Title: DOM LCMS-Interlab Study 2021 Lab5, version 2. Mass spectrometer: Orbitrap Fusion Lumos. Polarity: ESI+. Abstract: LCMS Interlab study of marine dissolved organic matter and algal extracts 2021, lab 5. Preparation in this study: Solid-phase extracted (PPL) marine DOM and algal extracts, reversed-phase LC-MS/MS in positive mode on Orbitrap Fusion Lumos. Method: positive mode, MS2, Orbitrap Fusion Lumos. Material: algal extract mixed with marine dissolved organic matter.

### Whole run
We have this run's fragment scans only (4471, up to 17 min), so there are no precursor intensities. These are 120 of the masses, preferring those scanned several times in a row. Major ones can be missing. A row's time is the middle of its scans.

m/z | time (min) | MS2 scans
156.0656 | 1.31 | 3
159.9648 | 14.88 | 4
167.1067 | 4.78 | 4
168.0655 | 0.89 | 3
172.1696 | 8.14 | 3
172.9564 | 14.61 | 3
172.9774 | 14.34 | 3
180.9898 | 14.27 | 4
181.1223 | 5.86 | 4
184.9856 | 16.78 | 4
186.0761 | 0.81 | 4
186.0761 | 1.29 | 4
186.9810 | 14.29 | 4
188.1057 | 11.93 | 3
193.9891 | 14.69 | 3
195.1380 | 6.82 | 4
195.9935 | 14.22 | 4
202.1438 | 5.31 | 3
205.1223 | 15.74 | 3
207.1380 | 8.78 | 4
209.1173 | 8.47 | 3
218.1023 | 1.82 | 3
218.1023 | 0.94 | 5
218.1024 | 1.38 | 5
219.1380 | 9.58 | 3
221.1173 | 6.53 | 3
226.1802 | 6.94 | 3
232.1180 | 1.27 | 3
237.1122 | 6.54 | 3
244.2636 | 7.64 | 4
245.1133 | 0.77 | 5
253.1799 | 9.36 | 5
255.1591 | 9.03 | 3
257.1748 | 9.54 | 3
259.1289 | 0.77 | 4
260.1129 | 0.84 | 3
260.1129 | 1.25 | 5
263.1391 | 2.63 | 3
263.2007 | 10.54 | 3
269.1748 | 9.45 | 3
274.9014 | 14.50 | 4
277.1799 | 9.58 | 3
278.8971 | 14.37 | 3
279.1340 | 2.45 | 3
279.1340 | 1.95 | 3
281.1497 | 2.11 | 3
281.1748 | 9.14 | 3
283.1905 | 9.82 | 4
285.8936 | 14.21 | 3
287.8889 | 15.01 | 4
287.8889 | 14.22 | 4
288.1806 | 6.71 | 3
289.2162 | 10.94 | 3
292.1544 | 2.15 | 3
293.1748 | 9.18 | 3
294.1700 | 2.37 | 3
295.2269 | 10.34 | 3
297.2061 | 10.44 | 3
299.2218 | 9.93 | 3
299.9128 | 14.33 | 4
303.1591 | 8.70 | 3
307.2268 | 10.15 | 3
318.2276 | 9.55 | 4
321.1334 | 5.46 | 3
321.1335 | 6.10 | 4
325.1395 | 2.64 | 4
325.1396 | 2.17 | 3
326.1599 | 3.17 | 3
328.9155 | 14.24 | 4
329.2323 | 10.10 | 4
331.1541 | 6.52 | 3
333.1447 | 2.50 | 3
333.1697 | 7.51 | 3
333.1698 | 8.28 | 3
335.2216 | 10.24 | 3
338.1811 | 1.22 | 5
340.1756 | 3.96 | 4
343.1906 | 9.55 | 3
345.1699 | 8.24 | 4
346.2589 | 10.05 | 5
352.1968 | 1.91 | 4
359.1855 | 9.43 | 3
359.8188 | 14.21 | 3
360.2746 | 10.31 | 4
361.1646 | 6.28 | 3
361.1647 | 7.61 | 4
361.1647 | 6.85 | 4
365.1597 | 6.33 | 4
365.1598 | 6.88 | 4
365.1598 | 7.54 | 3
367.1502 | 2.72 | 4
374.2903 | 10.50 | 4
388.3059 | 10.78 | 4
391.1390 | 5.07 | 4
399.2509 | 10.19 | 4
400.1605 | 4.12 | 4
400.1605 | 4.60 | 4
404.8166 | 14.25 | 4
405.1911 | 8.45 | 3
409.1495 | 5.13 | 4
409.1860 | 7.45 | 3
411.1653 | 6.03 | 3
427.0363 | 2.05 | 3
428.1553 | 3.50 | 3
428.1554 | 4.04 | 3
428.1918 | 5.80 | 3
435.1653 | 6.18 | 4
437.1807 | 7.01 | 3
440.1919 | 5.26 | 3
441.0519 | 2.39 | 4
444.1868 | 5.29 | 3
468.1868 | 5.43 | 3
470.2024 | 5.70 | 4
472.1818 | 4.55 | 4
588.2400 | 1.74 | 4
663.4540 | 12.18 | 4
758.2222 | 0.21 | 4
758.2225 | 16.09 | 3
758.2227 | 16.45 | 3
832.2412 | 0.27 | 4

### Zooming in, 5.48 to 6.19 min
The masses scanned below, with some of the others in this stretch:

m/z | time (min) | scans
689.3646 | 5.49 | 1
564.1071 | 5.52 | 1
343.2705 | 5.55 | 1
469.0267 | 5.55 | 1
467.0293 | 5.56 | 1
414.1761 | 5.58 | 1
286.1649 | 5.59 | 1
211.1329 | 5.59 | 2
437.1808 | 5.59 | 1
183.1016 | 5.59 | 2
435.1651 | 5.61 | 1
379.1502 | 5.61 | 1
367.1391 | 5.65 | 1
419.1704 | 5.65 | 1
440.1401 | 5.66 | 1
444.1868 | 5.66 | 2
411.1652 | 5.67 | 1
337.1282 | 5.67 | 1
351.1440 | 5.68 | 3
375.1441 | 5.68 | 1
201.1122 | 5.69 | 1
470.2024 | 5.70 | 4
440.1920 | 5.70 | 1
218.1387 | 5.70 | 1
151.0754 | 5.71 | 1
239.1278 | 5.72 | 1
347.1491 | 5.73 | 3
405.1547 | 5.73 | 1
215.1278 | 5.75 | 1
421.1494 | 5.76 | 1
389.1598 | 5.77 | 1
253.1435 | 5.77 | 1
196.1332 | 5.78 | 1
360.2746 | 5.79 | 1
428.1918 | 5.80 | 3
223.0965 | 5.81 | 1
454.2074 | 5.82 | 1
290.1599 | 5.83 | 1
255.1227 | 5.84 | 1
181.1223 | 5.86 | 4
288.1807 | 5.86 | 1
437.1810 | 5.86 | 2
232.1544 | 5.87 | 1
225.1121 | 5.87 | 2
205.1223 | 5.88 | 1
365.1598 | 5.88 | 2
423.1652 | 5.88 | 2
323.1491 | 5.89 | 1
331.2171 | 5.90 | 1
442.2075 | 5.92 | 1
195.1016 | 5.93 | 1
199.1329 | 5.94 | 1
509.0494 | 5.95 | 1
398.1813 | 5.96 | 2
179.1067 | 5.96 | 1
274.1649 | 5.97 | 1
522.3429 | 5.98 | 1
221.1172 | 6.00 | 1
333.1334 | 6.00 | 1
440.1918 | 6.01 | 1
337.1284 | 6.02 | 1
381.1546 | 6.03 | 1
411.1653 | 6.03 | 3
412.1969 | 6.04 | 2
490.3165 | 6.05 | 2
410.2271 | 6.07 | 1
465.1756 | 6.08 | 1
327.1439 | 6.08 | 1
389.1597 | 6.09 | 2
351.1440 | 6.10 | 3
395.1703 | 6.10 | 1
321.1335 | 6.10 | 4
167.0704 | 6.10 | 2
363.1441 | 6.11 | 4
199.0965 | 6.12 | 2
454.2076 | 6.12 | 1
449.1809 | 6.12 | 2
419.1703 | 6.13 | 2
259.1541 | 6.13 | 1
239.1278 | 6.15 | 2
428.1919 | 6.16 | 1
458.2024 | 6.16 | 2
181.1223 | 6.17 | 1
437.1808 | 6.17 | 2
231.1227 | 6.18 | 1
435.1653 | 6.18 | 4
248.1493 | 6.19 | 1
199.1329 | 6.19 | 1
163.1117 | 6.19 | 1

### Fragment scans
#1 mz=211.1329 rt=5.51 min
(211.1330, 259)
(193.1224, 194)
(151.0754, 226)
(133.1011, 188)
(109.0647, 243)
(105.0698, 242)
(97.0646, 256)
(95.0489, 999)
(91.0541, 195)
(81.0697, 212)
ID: C12H19O3+; most likely C12H18O3 as [M+H]+. No structure assigned. Confidence 0.72.
Fragment ions:
  81.0697 C6H9+
  91.0541 C7H7+
  95.0489 C6H7O+
  97.0646 C6H9O+
  105.0698 C8H9+
  109.0647 C7H9O+
  133.1011 C10H13+ loss of C2H6O3
  151.0754 C9H11O2+ loss of C3H8O
  193.1224 C12H17O2+ loss of H2O
  211.1330 C12H19O3+ precursor

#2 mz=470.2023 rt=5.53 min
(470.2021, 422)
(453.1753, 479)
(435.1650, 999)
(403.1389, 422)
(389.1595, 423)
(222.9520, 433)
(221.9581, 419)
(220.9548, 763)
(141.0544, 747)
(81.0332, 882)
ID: C22H32NO10+; most likely C22H28O10 as [M+NH4]+. No structure assigned. Confidence 0.80.
Fragment ions:
  81.0332 C5H5O+
  141.0544 C7H9O3+
  389.1595 C21H25O7+
  403.1389 C21H23O8+
  435.1650 C22H27O9+ loss of H2O + NH3
  453.1753 C22H29O10+ loss of NH3
  470.2021 C22H32NO10+ precursor

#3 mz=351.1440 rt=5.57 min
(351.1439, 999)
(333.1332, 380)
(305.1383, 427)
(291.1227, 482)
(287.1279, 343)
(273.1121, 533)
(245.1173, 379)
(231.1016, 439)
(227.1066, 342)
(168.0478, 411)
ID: Composition C18H23O7+; not identified further. Confidence 1.00.
Fragment ions:
  227.1066 C15H15O2+
  231.1016 C14H15O3+
  245.1173 C15H17O3+
  273.1121 C16H17O4+ loss of C2H6O3
  287.1279 C17H19O4+ loss of CH2O2 + H2O
  291.1227 C16H19O5+ loss of C2H4O2
  305.1383 C17H21O5+ loss of CH2O2
  333.1332 C18H21O6+ loss of H2O
  351.1439 C18H23O7+ precursor

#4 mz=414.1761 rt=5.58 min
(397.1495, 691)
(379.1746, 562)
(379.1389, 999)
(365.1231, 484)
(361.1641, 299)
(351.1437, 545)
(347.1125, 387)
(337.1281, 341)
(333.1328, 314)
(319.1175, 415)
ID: Composition C19H28NO9+; not identified further. Confidence 1.00.
Fragment ions:
  319.1175 C17H19O6+
  333.1328 C18H21O6+
  337.1281 C17H21O7+ loss of C2H7NO2
  347.1125 C18H19O7+
  351.1437 C18H23O7+ loss of CH5NO2
  365.1231 C18H21O8+
  379.1389 C19H23O8+ loss of H2O + NH3
  397.1495 C19H25O9+ loss of NH3

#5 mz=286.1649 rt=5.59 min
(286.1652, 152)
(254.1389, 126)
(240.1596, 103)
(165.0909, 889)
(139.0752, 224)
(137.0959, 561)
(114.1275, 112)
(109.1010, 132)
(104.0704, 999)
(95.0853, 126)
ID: Composition C14H24NO5+; not identified further. Confidence 0.99.
Fragment ions:
  95.0853 C7H11+
  104.0704 C4H10NO2+
  109.1010 C8H13+
  114.1275 C7H16N+
  137.0959 C9H13O+
  139.0752 C8H11O2+
  165.0909 C10H13O2+
  240.1596 C13H22NO3+ loss of CH2O2
  254.1389 C13H20NO4+ loss of CH4O
  286.1652 C14H24NO5+ precursor

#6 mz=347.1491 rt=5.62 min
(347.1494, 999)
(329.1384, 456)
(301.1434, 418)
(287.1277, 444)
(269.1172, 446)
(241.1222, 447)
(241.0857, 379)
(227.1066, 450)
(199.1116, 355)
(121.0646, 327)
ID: C19H23O6+; most likely C19H22O6 as [M+H]+. No structure assigned. Confidence 0.86.
Fragment ions:
  121.0646 C8H9O+
  199.1116 C14H15O+
  227.1066 C15H15O2+
  241.0857 C15H13O3+
  241.1222 C16H17O2+
  269.1172 C17H17O3+ loss of C2H6O3
  287.1277 C17H19O4+ loss of C2H4O2
  301.1434 C18H21O4+ loss of CH2O2
  329.1384 C19H21O5+ loss of H2O
  347.1494 C19H23O6+ precursor

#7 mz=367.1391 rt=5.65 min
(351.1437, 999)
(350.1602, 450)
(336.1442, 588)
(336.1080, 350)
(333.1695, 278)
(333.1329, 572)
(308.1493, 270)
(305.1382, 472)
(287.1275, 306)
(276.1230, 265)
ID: Tentative composition C18H23O8+.

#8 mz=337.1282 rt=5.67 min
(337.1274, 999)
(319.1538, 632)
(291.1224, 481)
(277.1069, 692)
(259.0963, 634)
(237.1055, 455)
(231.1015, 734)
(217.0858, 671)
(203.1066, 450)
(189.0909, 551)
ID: Composition C17H21O7+; not identified further. Confidence 0.99.
Fragment ions:
  189.0909 C12H13O2+
  203.1066 C13H15O2+
  217.0858 C13H13O3+
  231.1015 C14H15O3+
  259.0963 C15H15O4+ loss of C2H6O3
  277.1069 C15H17O5+ loss of C2H4O2
  291.1224 C16H19O5+ loss of CH2O2
  337.1274 C17H21O7+ precursor

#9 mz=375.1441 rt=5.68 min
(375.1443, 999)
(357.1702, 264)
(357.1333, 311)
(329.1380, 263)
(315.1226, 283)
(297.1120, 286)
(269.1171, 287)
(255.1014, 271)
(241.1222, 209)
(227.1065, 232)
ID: Composition C20H23O7+; not identified further. Confidence 1.00.
Fragment ions:
  227.1065 C15H15O2+
  241.1222 C16H17O2+
  255.1014 C16H15O3+
  269.1171 C17H17O3+
  297.1120 C18H17O4+ loss of C2H6O3
  315.1226 C18H19O5+ loss of C2H4O2
  329.1380 C19H21O5+ loss of CH2O2
  357.1333 C20H21O6+ loss of H2O
  375.1443 C20H23O7+ precursor

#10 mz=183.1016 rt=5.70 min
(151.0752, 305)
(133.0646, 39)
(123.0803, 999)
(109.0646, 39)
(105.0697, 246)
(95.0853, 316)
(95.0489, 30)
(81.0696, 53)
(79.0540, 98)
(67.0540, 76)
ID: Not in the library, but it fragments like 2,6-Dimethoxy-4-methylphenol (COc1cc(C)cc(OC)c1O) offset by +14.0157 = +CH2. Formula C10H14O3, [M+H]+. Most simply one more CH2 (methylated form or homolog), position undetermined. The link is tentative.
Fragment ions:
  67.0540 C5H7+
  79.0540 C6H7+
  81.0696 C6H9+
  95.0489 C6H7O+ loss of C4H8O2
  95.0853 C7H11+ loss of C3H4O3
  105.0697 C8H9+ loss of C2H6O3
  109.0646 C7H9O+ loss of C3H6O2
  123.0803 C8H11O+ loss of C2H4O2
  151.0752 C9H11O2+ loss of CH4O

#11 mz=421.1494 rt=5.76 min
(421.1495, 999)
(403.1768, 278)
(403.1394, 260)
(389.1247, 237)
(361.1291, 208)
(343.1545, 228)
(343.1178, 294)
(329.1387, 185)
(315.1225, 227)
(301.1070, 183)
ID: Composition C21H25O9+; not identified further. Confidence 1.00.
Fragment ions:
  301.1070 C17H17O5+
  315.1225 C18H19O5+
  329.1387 C19H21O5+ loss of C2H4O4
  343.1178 C19H19O6+ loss of C2H6O3
  421.1495 C21H25O9+ precursor

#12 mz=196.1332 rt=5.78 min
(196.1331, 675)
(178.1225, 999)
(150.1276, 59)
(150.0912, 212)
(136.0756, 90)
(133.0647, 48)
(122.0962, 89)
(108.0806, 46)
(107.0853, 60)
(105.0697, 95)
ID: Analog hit: 5-acetyl-2,6-dimethyl-2,3-dihydro-1H-pyridin-4-one | CC(=O)C1=C(C)NC(C)CC1=O | [M+H]+ | delta +28.0313 | +C2H4. Ion C11H18NO2+, neutral C11H17NO2. Treat the relationship as a lead only.
Fragment ions:
  105.0697 C8H9+ loss of C3H9NO2
  107.0853 C8H11+ loss of C3H7NO2
  108.0806 C7H10N+ loss of C4H8O2
  122.0962 C8H12N+ loss of C3H6O2
  133.0647 C9H9O+
  136.0756 C8H10NO+ loss of C3H8O
  150.0912 C9H12NO+ loss of C2H6O
  150.1276 C10H16N+ loss of CH2O2
  178.1225 C11H16NO+ loss of H2O
  196.1331 C11H18NO2+ precursor

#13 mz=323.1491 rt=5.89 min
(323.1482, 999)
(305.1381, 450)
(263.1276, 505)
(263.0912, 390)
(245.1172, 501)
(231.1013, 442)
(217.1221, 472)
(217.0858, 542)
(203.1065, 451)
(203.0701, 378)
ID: C17H23O6+; most likely C17H22O6 as [M+H]+. No structure assigned. Confidence 0.84.
Fragment ions:
  203.0701 C12H11O3+
  203.1065 C13H15O2+
  217.0858 C13H13O3+
  217.1221 C14H17O2+
  231.1013 C14H15O3+ loss of C3H8O3
  245.1172 C15H17O3+ loss of C2H6O3
  263.0912 C14H15O5+ loss of C3H8O
  263.1276 C15H19O4+ loss of C2H4O2
  305.1381 C17H21O5+ loss of H2O
  323.1482 C17H23O6+ precursor

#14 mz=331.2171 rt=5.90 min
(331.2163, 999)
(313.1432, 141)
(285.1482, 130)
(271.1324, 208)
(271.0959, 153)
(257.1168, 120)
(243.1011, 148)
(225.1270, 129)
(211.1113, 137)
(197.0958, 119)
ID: No confident match or formula.

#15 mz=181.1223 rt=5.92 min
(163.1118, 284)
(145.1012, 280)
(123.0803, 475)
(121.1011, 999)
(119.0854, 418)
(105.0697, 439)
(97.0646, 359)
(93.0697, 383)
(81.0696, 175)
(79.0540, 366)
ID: Composition C11H17O2+; not identified further. Confidence 1.00.
Fragment ions:
  79.0540 C6H7+
  81.0696 C6H9+
  93.0697 C7H9+ loss of C4H8O2
  97.0646 C6H9O+ loss of C5H8O
  105.0697 C8H9+ loss of C3H8O2
  119.0854 C9H11+ loss of C2H6O2
  121.1011 C9H13+ loss of C2H4O2
  123.0803 C8H11O+ loss of C3H6O
  145.1012 C11H13+ loss of 2 H2O
  163.1118 C11H15O+ loss of H2O

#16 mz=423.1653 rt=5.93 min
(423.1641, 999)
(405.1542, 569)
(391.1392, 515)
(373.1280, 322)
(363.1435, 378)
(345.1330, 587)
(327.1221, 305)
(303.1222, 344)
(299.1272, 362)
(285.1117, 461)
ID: C21H27O9+; most likely C21H26O9 as [M+H]+. No structure assigned. Confidence 0.84.
Fragment ions:
  285.1117 C17H17O4+
  299.1272 C18H19O4+
  303.1222 C17H19O5+
  327.1221 C19H19O5+
  345.1330 C19H21O6+ loss of C2H6O3
  363.1435 C19H23O7+ loss of C2H4O2
  373.1280 C20H21O7+
  391.1392 C20H23O8+ loss of CH4O
  405.1542 C21H25O8+ loss of H2O
  423.1641 C21H27O9+ precursor

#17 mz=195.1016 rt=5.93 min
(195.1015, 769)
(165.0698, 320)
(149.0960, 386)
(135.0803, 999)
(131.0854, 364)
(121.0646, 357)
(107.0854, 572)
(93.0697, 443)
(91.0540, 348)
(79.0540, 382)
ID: Composition C11H15O3+; not identified further. Confidence 1.00.
Fragment ions:
  79.0540 C6H7+
  91.0540 C7H7+
  93.0697 C7H9+
  107.0854 C8H11+ loss of C3H4O3
  121.0646 C8H9O+ loss of C3H6O2
  131.0854 C10H11+ loss of CH2O2 + H2O
  135.0803 C9H11O+ loss of C2H4O2
  149.0960 C10H13O+ loss of CH2O2
  195.1015 C11H15O3+ precursor

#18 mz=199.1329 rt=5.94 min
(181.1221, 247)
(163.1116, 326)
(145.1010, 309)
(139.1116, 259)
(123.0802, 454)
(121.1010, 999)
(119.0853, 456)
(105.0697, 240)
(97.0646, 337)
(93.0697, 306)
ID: C11H19O3+; most likely C11H18O3 as [M+H]+. No structure assigned. Confidence 0.88.
Fragment ions:
  93.0697 C7H9+
  97.0646 C6H9O+
  105.0697 C8H9+
  119.0853 C9H11+
  121.1010 C9H13+ loss of C2H6O3
  123.0802 C8H11O+ loss of C3H8O2
  139.1116 C9H15O+ loss of C2H4O2
  145.1010 C11H13+ loss of 3 H2O
  163.1116 C11H15O+ loss of 2 H2O
  181.1221 C11H17O2+ loss of H2O

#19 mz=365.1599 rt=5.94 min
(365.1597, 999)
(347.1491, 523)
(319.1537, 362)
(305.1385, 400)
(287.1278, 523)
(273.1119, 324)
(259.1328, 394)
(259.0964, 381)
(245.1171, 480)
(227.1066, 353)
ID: Composition C19H25O7+; not identified further. Confidence 1.00.
Fragment ions:
  227.1066 C15H15O2+
  245.1171 C15H17O3+
  259.0964 C15H15O4+
  259.1328 C16H19O3+
  273.1119 C16H17O4+ loss of C3H8O3
  287.1278 C17H19O4+ loss of C2H6O3
  305.1385 C17H21O5+ loss of C2H4O2
  319.1537 C18H23O5+ loss of CH2O2
  347.1491 C19H23O6+ loss of H2O
  365.1597 C19H25O7+ precursor

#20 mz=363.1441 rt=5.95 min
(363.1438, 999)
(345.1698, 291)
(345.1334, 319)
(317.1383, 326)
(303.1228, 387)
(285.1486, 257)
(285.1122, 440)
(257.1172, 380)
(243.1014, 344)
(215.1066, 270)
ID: Composition C19H23O7+; not identified further. Confidence 1.00.
Fragment ions:
  215.1066 C14H15O2+
  243.1014 C15H15O3+
  257.1172 C16H17O3+
  285.1122 C17H17O4+ loss of C2H6O3
  285.1486 C18H21O3+ loss of CH2O4
  303.1228 C17H19O5+ loss of C2H4O2
  317.1383 C18H21O5+ loss of CH2O2
  345.1334 C19H21O6+ loss of H2O
  363.1438 C19H23O7+ precursor

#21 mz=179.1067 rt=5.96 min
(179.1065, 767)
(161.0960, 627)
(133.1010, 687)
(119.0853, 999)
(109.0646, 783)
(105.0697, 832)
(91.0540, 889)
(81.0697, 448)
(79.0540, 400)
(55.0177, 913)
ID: Composition C11H15O2+; not identified further. Confidence 1.00.
Fragment ions:
  55.0177 C3H3O+
  79.0540 C6H7+
  81.0697 C6H9+ loss of C5H6O2
  91.0540 C7H7+ loss of C4H8O2
  105.0697 C8H9+ loss of C3H6O2
  109.0646 C7H9O+ loss of C4H6O
  119.0853 C9H11+ loss of C2H4O2
  133.1010 C10H13+ loss of CH2O2
  161.0960 C11H13O+ loss of H2O
  179.1065 C11H15O2+ precursor

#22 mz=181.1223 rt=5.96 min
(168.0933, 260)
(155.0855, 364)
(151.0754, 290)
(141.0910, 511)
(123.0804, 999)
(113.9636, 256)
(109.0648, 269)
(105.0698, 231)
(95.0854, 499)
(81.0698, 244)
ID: Appears at about the same time as scan 18, and the two masses fit one molecule, C11H18O3, as [M+H]+ there and [M+H-H2O]+ here. The ion is then C11H17O2+.
Fragment ions:
  81.0698 C6H9+
  95.0854 C7H11+ loss of C4H6O2
  105.0698 C8H9+ loss of C3H8O2
  109.0648 C7H9O+ loss of C4H8O
  123.0804 C8H11O+ loss of C3H6O
  141.0910 C8H13O2+ loss of C3H4
  151.0754 C9H11O2+ loss of C2H6

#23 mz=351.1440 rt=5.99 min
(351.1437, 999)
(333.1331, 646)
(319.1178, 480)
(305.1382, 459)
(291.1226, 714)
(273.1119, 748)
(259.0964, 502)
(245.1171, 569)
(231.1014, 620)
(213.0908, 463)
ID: Composition C18H23O7+; not identified further. Confidence 1.00.
Fragment ions:
  213.0908 C14H13O2+
  231.1014 C14H15O3+
  245.1171 C15H17O3+
  259.0964 C15H15O4+ loss of C3H8O3
  273.1119 C16H17O4+ loss of C2H6O3
  291.1226 C16H19O5+ loss of C2H4O2
  305.1382 C17H21O5+ loss of CH2O2
  319.1178 C17H19O6+ loss of CH4O
  333.1331 C18H21O6+ loss of H2O
  351.1437 C18H23O7+ precursor

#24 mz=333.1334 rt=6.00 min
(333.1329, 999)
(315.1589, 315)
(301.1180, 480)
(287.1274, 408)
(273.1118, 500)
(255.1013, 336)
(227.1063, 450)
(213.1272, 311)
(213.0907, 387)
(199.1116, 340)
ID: Composition C18H21O6+; not identified further. Confidence 0.99.
Fragment ions:
  199.1116 C14H15O+
  213.0907 C14H13O2+
  213.1272 C15H17O+
  227.1063 C15H15O2+
  255.1013 C16H15O3+ loss of C2H6O3
  273.1118 C16H17O4+ loss of C2H4O2
  287.1274 C17H19O4+ loss of CH2O2
  333.1329 C18H21O6+ precursor

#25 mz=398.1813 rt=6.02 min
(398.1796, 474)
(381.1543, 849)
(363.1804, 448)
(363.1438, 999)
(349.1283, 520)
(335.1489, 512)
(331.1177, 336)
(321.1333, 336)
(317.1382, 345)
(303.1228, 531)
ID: Composition C19H28NO8+; not identified further. Confidence 1.00.
Fragment ions:
  303.1228 C17H19O5+
  317.1382 C18H21O5+
  321.1333 C17H21O6+ loss of C2H7NO2
  331.1177 C18H19O6+
  335.1489 C18H23O6+ loss of CH5NO2
  349.1283 C18H21O7+
  363.1438 C19H23O7+ loss of H2O + NH3
  381.1543 C19H25O8+ loss of NH3
  398.1796 C19H28NO8+ precursor

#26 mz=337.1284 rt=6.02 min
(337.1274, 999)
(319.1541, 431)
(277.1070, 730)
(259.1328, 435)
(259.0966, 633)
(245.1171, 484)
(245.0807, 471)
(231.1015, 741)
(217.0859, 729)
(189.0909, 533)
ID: Composition C17H21O7+; not identified further. Confidence 0.99.
Fragment ions:
  189.0909 C12H13O2+
  217.0859 C13H13O3+
  231.1015 C14H15O3+
  245.0807 C14H13O4+ loss of C3H8O3
  245.1171 C15H17O3+ loss of C2H4O4
  259.0966 C15H15O4+ loss of C2H6O3
  259.1328 C16H19O3+ loss of CH2O4
  277.1070 C15H17O5+ loss of C2H4O2
  337.1274 C17H21O7+ precursor

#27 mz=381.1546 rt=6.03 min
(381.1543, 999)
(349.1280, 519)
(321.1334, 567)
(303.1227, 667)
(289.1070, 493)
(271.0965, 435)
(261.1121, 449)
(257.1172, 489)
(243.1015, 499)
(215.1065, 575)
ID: Composition C19H25O8+; not identified further. Confidence 1.00.
Fragment ions:
  215.1065 C14H15O2+
  243.1015 C15H15O3+
  257.1172 C16H17O3+
  261.1121 C15H17O4+
  271.0965 C16H15O4+
  289.1070 C16H17O5+ loss of C3H8O3
  303.1227 C17H19O5+ loss of C2H6O3
  321.1334 C17H21O6+ loss of C2H4O2
  349.1280 C18H21O7+ loss of CH4O
  381.1543 C19H25O8+ precursor

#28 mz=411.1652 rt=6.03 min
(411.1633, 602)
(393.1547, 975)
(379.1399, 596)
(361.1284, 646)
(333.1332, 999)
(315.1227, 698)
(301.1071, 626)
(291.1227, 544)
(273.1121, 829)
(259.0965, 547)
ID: C20H27O9+; most likely C20H26O9 as [M+H]+. No structure assigned. Confidence 0.89.
Candidates for C20H26O9 [M+H]+, with the chance of each:
  COC(=O)C(C)C1OC(=O)C=C2C1C(O)C1OC(=O)C3(C)CC(O)C(O)C2(C)C13 (in silico): 7%
  COC(=O)C(C)C1OC(=O)CC2C1C(O)C1OC(=O)C3(C)C(O)C4OC4C2(C)C13 (in silico): 3%
  not listed: 90%
Fragment ions:
  259.0965 C15H15O4+
  273.1121 C16H17O4+
  291.1227 C16H19O5+
  301.1071 C17H17O5+
  315.1227 C18H19O5+
  333.1332 C18H21O6+ loss of C2H6O3
  361.1284 C19H21O7+
  393.1547 C20H25O8+ loss of H2O
  411.1633 C20H27O9+ precursor

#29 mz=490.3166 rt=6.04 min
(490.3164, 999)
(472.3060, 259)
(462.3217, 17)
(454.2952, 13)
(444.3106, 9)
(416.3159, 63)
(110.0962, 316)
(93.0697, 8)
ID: Composition C28H44NO6+; not identified further. Confidence 1.00.
Candidates for C28H43NO6 [M+H]+, with the chance of each:
  Borrelidin, CC1CC(C)CC(C)C(O)C(C#N)=CC=CCC(C2CCCC2C(=O)O)OC(=O)CC(O)C(C)C1: 14%
  not listed: 86%
Fragment ions:
  110.0962 C7H12N+
  416.3159 C26H42NO3+ loss of C2H2O3
  454.2952 C28H40NO4+ loss of 2 H2O
  462.3217 C27H44NO5+ loss of CO
  472.3060 C28H42NO5+ loss of H2O
  490.3164 C28H44NO6+ precursor

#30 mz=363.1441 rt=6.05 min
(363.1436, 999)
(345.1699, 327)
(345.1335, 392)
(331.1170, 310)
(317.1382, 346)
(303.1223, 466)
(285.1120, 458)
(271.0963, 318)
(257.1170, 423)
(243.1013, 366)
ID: Composition C19H23O7+; not identified further. Confidence 1.00.
Fragment ions:
  243.1013 C15H15O3+
  257.1170 C16H17O3+
  271.0963 C16H15O4+ loss of C3H8O3
  285.1120 C17H17O4+ loss of C2H6O3
  303.1223 C17H19O5+ loss of C2H4O2
  317.1382 C18H21O5+ loss of CH2O2
  331.1170 C18H19O6+ loss of CH4O
  345.1335 C19H21O6+ loss of H2O
  363.1436 C19H23O7+ precursor

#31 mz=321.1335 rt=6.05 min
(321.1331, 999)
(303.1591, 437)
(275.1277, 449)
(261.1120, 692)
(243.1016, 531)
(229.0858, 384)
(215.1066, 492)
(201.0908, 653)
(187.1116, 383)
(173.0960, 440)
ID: Composition C17H21O6+; not identified further. Confidence 1.00.
Fragment ions:
  173.0960 C12H13O+
  187.1116 C13H15O+
  201.0908 C13H13O2+
  215.1066 C14H15O2+
  229.0858 C14H13O3+ loss of C3H8O3
  243.1016 C15H15O3+ loss of C2H6O3
  261.1120 C15H17O4+ loss of C2H4O2
  275.1277 C16H19O4+ loss of CH2O2
  321.1331 C17H21O6+ precursor

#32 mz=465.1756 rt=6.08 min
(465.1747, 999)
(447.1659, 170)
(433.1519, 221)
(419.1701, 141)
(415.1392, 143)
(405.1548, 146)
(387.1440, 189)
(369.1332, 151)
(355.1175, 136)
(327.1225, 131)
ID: C23H29O10+; most likely C23H28O10 as [M+H]+. No structure assigned. Confidence 0.83.
Candidates for C23H28O10 [M+H]+, with the chance of each:
  COC(=O)C12OCC34C(CC5C(C)=CC(=O)CC5(C)C3C(O)C1O)OC(=O)C(OC(C)=O)C24 (in silico): 8%
  COC(=O)C1CC(OC(C)=O)C(=O)C2C(C)(C=CC3=CC(=O)OC3O)C(C(=O)O)CCC12C: 6%
  COC(=O)C12OCC34C(CC5C(C)=CC(=O)C(O)C5(C)C3CC1O)OC(=O)C(OC(C)=O)C24 (in silico): 4%
  C=C(C)C1Cc2oc(cc2C(=O)OC)C(O)C(C)(O)CC2OC(=O)C3(OC23)C(OC(C)=O)C1: 3%
  not listed: 79%
Fragment ions:
  327.1225 C19H19O5+
  355.1175 C20H19O6+
  369.1332 C21H21O6+
  387.1440 C21H23O7+ loss of C2H6O3
  405.1548 C21H25O8+ loss of C2H4O2
  415.1392 C22H23O8+
  419.1701 C22H27O8+ loss of CH2O2
  465.1747 C23H29O10+ precursor

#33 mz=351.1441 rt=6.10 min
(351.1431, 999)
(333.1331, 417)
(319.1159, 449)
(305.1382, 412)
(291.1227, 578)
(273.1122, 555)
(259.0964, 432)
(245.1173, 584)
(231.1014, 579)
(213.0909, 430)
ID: Composition C18H23O7+; not identified further. Confidence 1.00.
Fragment ions:
  213.0909 C14H13O2+
  231.1014 C14H15O3+
  245.1173 C15H17O3+
  259.0964 C15H15O4+ loss of C3H8O3
  273.1122 C16H17O4+ loss of C2H6O3
  291.1227 C16H19O5+ loss of C2H4O2
  305.1382 C17H21O5+ loss of CH2O2
  333.1331 C18H21O6+ loss of H2O
  351.1431 C18H23O7+ precursor

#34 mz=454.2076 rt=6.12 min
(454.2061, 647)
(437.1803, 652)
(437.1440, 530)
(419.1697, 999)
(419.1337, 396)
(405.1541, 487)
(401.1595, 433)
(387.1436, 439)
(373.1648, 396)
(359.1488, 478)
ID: Composition C22H32NO9+; not identified further. Confidence 0.99.
Fragment ions:
  359.1488 C20H23O6+
  373.1648 C21H25O6+
  387.1436 C21H23O7+
  401.1595 C22H25O7+ loss of 2 H2O + NH3
  405.1541 C21H25O8+
  419.1697 C22H27O8+ loss of H2O + NH3
  437.1803 C22H29O9+ loss of NH3
  454.2061 C22H32NO9+ precursor

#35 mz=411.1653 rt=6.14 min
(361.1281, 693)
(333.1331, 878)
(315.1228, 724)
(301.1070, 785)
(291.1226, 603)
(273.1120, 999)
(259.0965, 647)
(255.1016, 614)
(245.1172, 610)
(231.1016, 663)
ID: Composition C20H27O9+; not identified further. Confidence 1.00.
Fragment ions:
  231.1016 C14H15O3+
  245.1172 C15H17O3+
  259.0965 C15H15O4+
  273.1120 C16H17O4+
  291.1226 C16H19O5+
  301.1070 C17H17O5+
  315.1228 C18H19O5+
  333.1331 C18H21O6+ loss of C2H6O3
  361.1281 C19H21O7+

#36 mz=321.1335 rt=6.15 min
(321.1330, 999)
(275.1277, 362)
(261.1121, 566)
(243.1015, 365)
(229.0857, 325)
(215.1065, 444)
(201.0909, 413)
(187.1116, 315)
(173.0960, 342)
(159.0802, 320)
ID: Composition C17H21O6+; not identified further. Confidence 1.00.
Fragment ions:
  159.0802 C11H11O+
  173.0960 C12H13O+
  187.1116 C13H15O+
  201.0909 C13H13O2+
  215.1065 C14H15O2+
  229.0857 C14H13O3+ loss of C3H8O3
  243.1015 C15H15O3+ loss of C2H6O3
  261.1121 C15H17O4+ loss of C2H4O2
  275.1277 C16H19O4+ loss of CH2O2
  321.1330 C17H21O6+ precursor

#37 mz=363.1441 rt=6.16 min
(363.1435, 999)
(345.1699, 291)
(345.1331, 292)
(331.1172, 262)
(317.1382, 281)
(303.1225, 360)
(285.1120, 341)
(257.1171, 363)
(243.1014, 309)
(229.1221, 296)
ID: Composition C19H23O7+; not identified further. Confidence 1.00.
Fragment ions:
  229.1221 C15H17O2+
  243.1014 C15H15O3+
  257.1171 C16H17O3+
  285.1120 C17H17O4+ loss of C2H6O3
  303.1225 C17H19O5+ loss of C2H4O2
  317.1382 C18H21O5+ loss of CH2O2
  331.1172 C18H19O6+ loss of CH4O
  345.1331 C19H21O6+ loss of H2O
  363.1435 C19H23O7+ precursor

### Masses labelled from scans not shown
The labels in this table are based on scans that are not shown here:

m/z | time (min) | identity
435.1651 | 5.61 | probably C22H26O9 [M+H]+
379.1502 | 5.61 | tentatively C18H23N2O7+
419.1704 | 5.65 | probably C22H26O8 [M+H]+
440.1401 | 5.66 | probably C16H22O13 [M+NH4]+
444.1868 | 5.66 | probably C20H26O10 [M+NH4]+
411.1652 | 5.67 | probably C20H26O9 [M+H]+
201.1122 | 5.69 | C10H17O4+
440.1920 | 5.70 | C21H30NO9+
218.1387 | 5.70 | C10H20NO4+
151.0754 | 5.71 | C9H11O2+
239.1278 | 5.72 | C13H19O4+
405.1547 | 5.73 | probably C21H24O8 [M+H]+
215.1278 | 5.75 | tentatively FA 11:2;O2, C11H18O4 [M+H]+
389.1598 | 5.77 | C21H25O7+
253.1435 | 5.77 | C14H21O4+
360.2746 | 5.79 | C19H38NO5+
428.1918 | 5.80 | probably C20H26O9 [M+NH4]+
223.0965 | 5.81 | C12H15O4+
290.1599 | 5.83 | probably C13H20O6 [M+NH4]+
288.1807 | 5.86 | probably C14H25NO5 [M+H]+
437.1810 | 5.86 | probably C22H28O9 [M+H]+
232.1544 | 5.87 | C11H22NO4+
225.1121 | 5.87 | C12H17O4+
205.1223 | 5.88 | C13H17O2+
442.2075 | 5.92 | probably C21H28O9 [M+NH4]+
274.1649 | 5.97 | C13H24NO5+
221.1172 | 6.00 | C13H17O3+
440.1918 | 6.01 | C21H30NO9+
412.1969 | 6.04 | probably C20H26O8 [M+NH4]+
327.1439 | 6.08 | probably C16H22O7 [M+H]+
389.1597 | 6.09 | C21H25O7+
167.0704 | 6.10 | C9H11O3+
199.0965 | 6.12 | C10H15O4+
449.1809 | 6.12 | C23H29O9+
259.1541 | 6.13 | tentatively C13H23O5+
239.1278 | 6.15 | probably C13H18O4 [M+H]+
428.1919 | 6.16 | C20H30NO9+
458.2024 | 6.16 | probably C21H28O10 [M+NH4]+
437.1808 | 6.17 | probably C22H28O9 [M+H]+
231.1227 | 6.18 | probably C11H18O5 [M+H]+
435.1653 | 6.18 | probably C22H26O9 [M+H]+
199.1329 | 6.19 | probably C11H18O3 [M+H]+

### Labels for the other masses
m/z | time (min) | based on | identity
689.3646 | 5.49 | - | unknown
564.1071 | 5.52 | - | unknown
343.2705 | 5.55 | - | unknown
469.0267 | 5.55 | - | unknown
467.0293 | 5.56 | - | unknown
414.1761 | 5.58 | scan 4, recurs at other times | C19H28NO9+ (perhaps background, or a peak's tail)
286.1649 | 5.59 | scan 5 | C14H24NO5+
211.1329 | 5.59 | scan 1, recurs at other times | probably C12H18O3 [M+H]+ (perhaps background, or a peak's tail)
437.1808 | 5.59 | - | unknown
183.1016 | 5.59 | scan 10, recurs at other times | probably C10H14O3 [M+H]+ (perhaps background, or a peak's tail)
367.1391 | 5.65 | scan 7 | tentatively C18H23O8+
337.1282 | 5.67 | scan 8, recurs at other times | C17H21O7+ (perhaps background, or a peak's tail)
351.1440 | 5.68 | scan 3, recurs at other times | C18H23O7+ (perhaps background, or a peak's tail)
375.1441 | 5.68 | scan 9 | C20H23O7+
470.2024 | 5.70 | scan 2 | probably C22H28O10 [M+NH4]+
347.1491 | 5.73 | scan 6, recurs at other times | probably C19H22O6 [M+H]+ (perhaps background, or a peak's tail)
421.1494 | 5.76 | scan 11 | C21H25O9+
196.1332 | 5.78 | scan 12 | probably C11H17NO2 [M+H]+
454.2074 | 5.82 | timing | probably [M+NH4]+ of the molecule that gives 437.1810 (C22H28O9)
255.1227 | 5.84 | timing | probably [M+H-H2O]+ of the molecule that gives 290.1599 (C13H20O6)
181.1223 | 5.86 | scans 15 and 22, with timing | probably [M+H-H2O]+ of the molecule that gives 199.1329 (C11H18O3)
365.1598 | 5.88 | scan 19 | C19H25O7+
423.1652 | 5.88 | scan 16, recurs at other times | probably C21H26O9 [M+H]+ (perhaps background, or a peak's tail)
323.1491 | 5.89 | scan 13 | probably C17H22O6 [M+H]+
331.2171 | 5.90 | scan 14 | unknown
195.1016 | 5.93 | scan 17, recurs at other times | C11H15O3+ (perhaps background, or a peak's tail)
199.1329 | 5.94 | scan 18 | probably C11H18O3 [M+H]+
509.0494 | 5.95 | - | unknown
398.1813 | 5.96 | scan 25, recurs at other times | C19H28NO8+ (perhaps background, or a peak's tail)
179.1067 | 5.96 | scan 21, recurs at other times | C11H15O2+ (perhaps background, or a peak's tail)
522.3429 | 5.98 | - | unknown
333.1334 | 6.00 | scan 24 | C18H21O6+
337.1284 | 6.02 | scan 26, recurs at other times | C17H21O7+ (perhaps background, or a peak's tail)
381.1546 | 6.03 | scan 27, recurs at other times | C19H25O8+ (perhaps background, or a peak's tail)
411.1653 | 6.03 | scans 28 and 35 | probably C20H26O9 [M+H]+
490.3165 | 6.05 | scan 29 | C28H44NO6+
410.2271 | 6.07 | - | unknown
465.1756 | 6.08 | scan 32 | probably C23H28O10 [M+H]+
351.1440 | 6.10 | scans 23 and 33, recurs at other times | C18H23O7+ (perhaps background, or a peak's tail)
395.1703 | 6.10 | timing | probably [M+H]+ of the molecule that gives 412.1969 (C20H26O8)
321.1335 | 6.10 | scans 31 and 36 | C17H21O6+
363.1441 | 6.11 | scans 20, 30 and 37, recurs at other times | C19H23O7+ (perhaps background, or a peak's tail)
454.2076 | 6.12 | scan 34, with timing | probably [M+NH4]+ of the molecule that gives 437.1808 (C22H28O9)
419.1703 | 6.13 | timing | probably [M+H-H2O]+ of the molecule that gives 437.1808 (C22H28O9)
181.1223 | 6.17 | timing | probably [M+H-H2O]+ of the molecule that gives 199.1329 (C11H18O3)
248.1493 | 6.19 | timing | probably [M+NH4]+ of the molecule that gives 231.1227 (C11H18O5)
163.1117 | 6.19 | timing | probably [M+H-2H2O]+ of the molecule that gives 199.1329 (C11H18O3)

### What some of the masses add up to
- At 5.83 min, 2 masses probably come from one molecule, C13H20O6: 290.1599 [M+NH4]+ and 255.1227 [M+H-H2O]+.
- At 5.86 min, 2 masses probably come from one molecule, C22H28O9: 437.1810 [M+H]+ and 454.2074 [M+NH4]+.
- At 5.94 min, 2 masses probably come from one molecule, C11H18O3: 199.1329 [M+H]+ and 181.1223 [M+H-H2O]+.
- At 6.04 min, 2 masses probably come from one molecule, C20H26O8: 412.1969 [M+NH4]+ and 395.1703 [M+H]+.
- At 6.17 min, 3 masses probably come from one molecule, C22H28O9: 437.1808 [M+H]+, 454.2076 [M+NH4]+ and 419.1703 [M+H-H2O]+.
- At 6.18 min, 2 masses probably come from one molecule, C11H18O5: 231.1227 [M+H]+ and 248.1493 [M+NH4]+.
- At 6.19 min, 3 masses probably come from one molecule, C11H18O3: 199.1329 [M+H]+, 181.1223 [M+H-H2O]+ and 163.1117 [M+H-2H2O]+.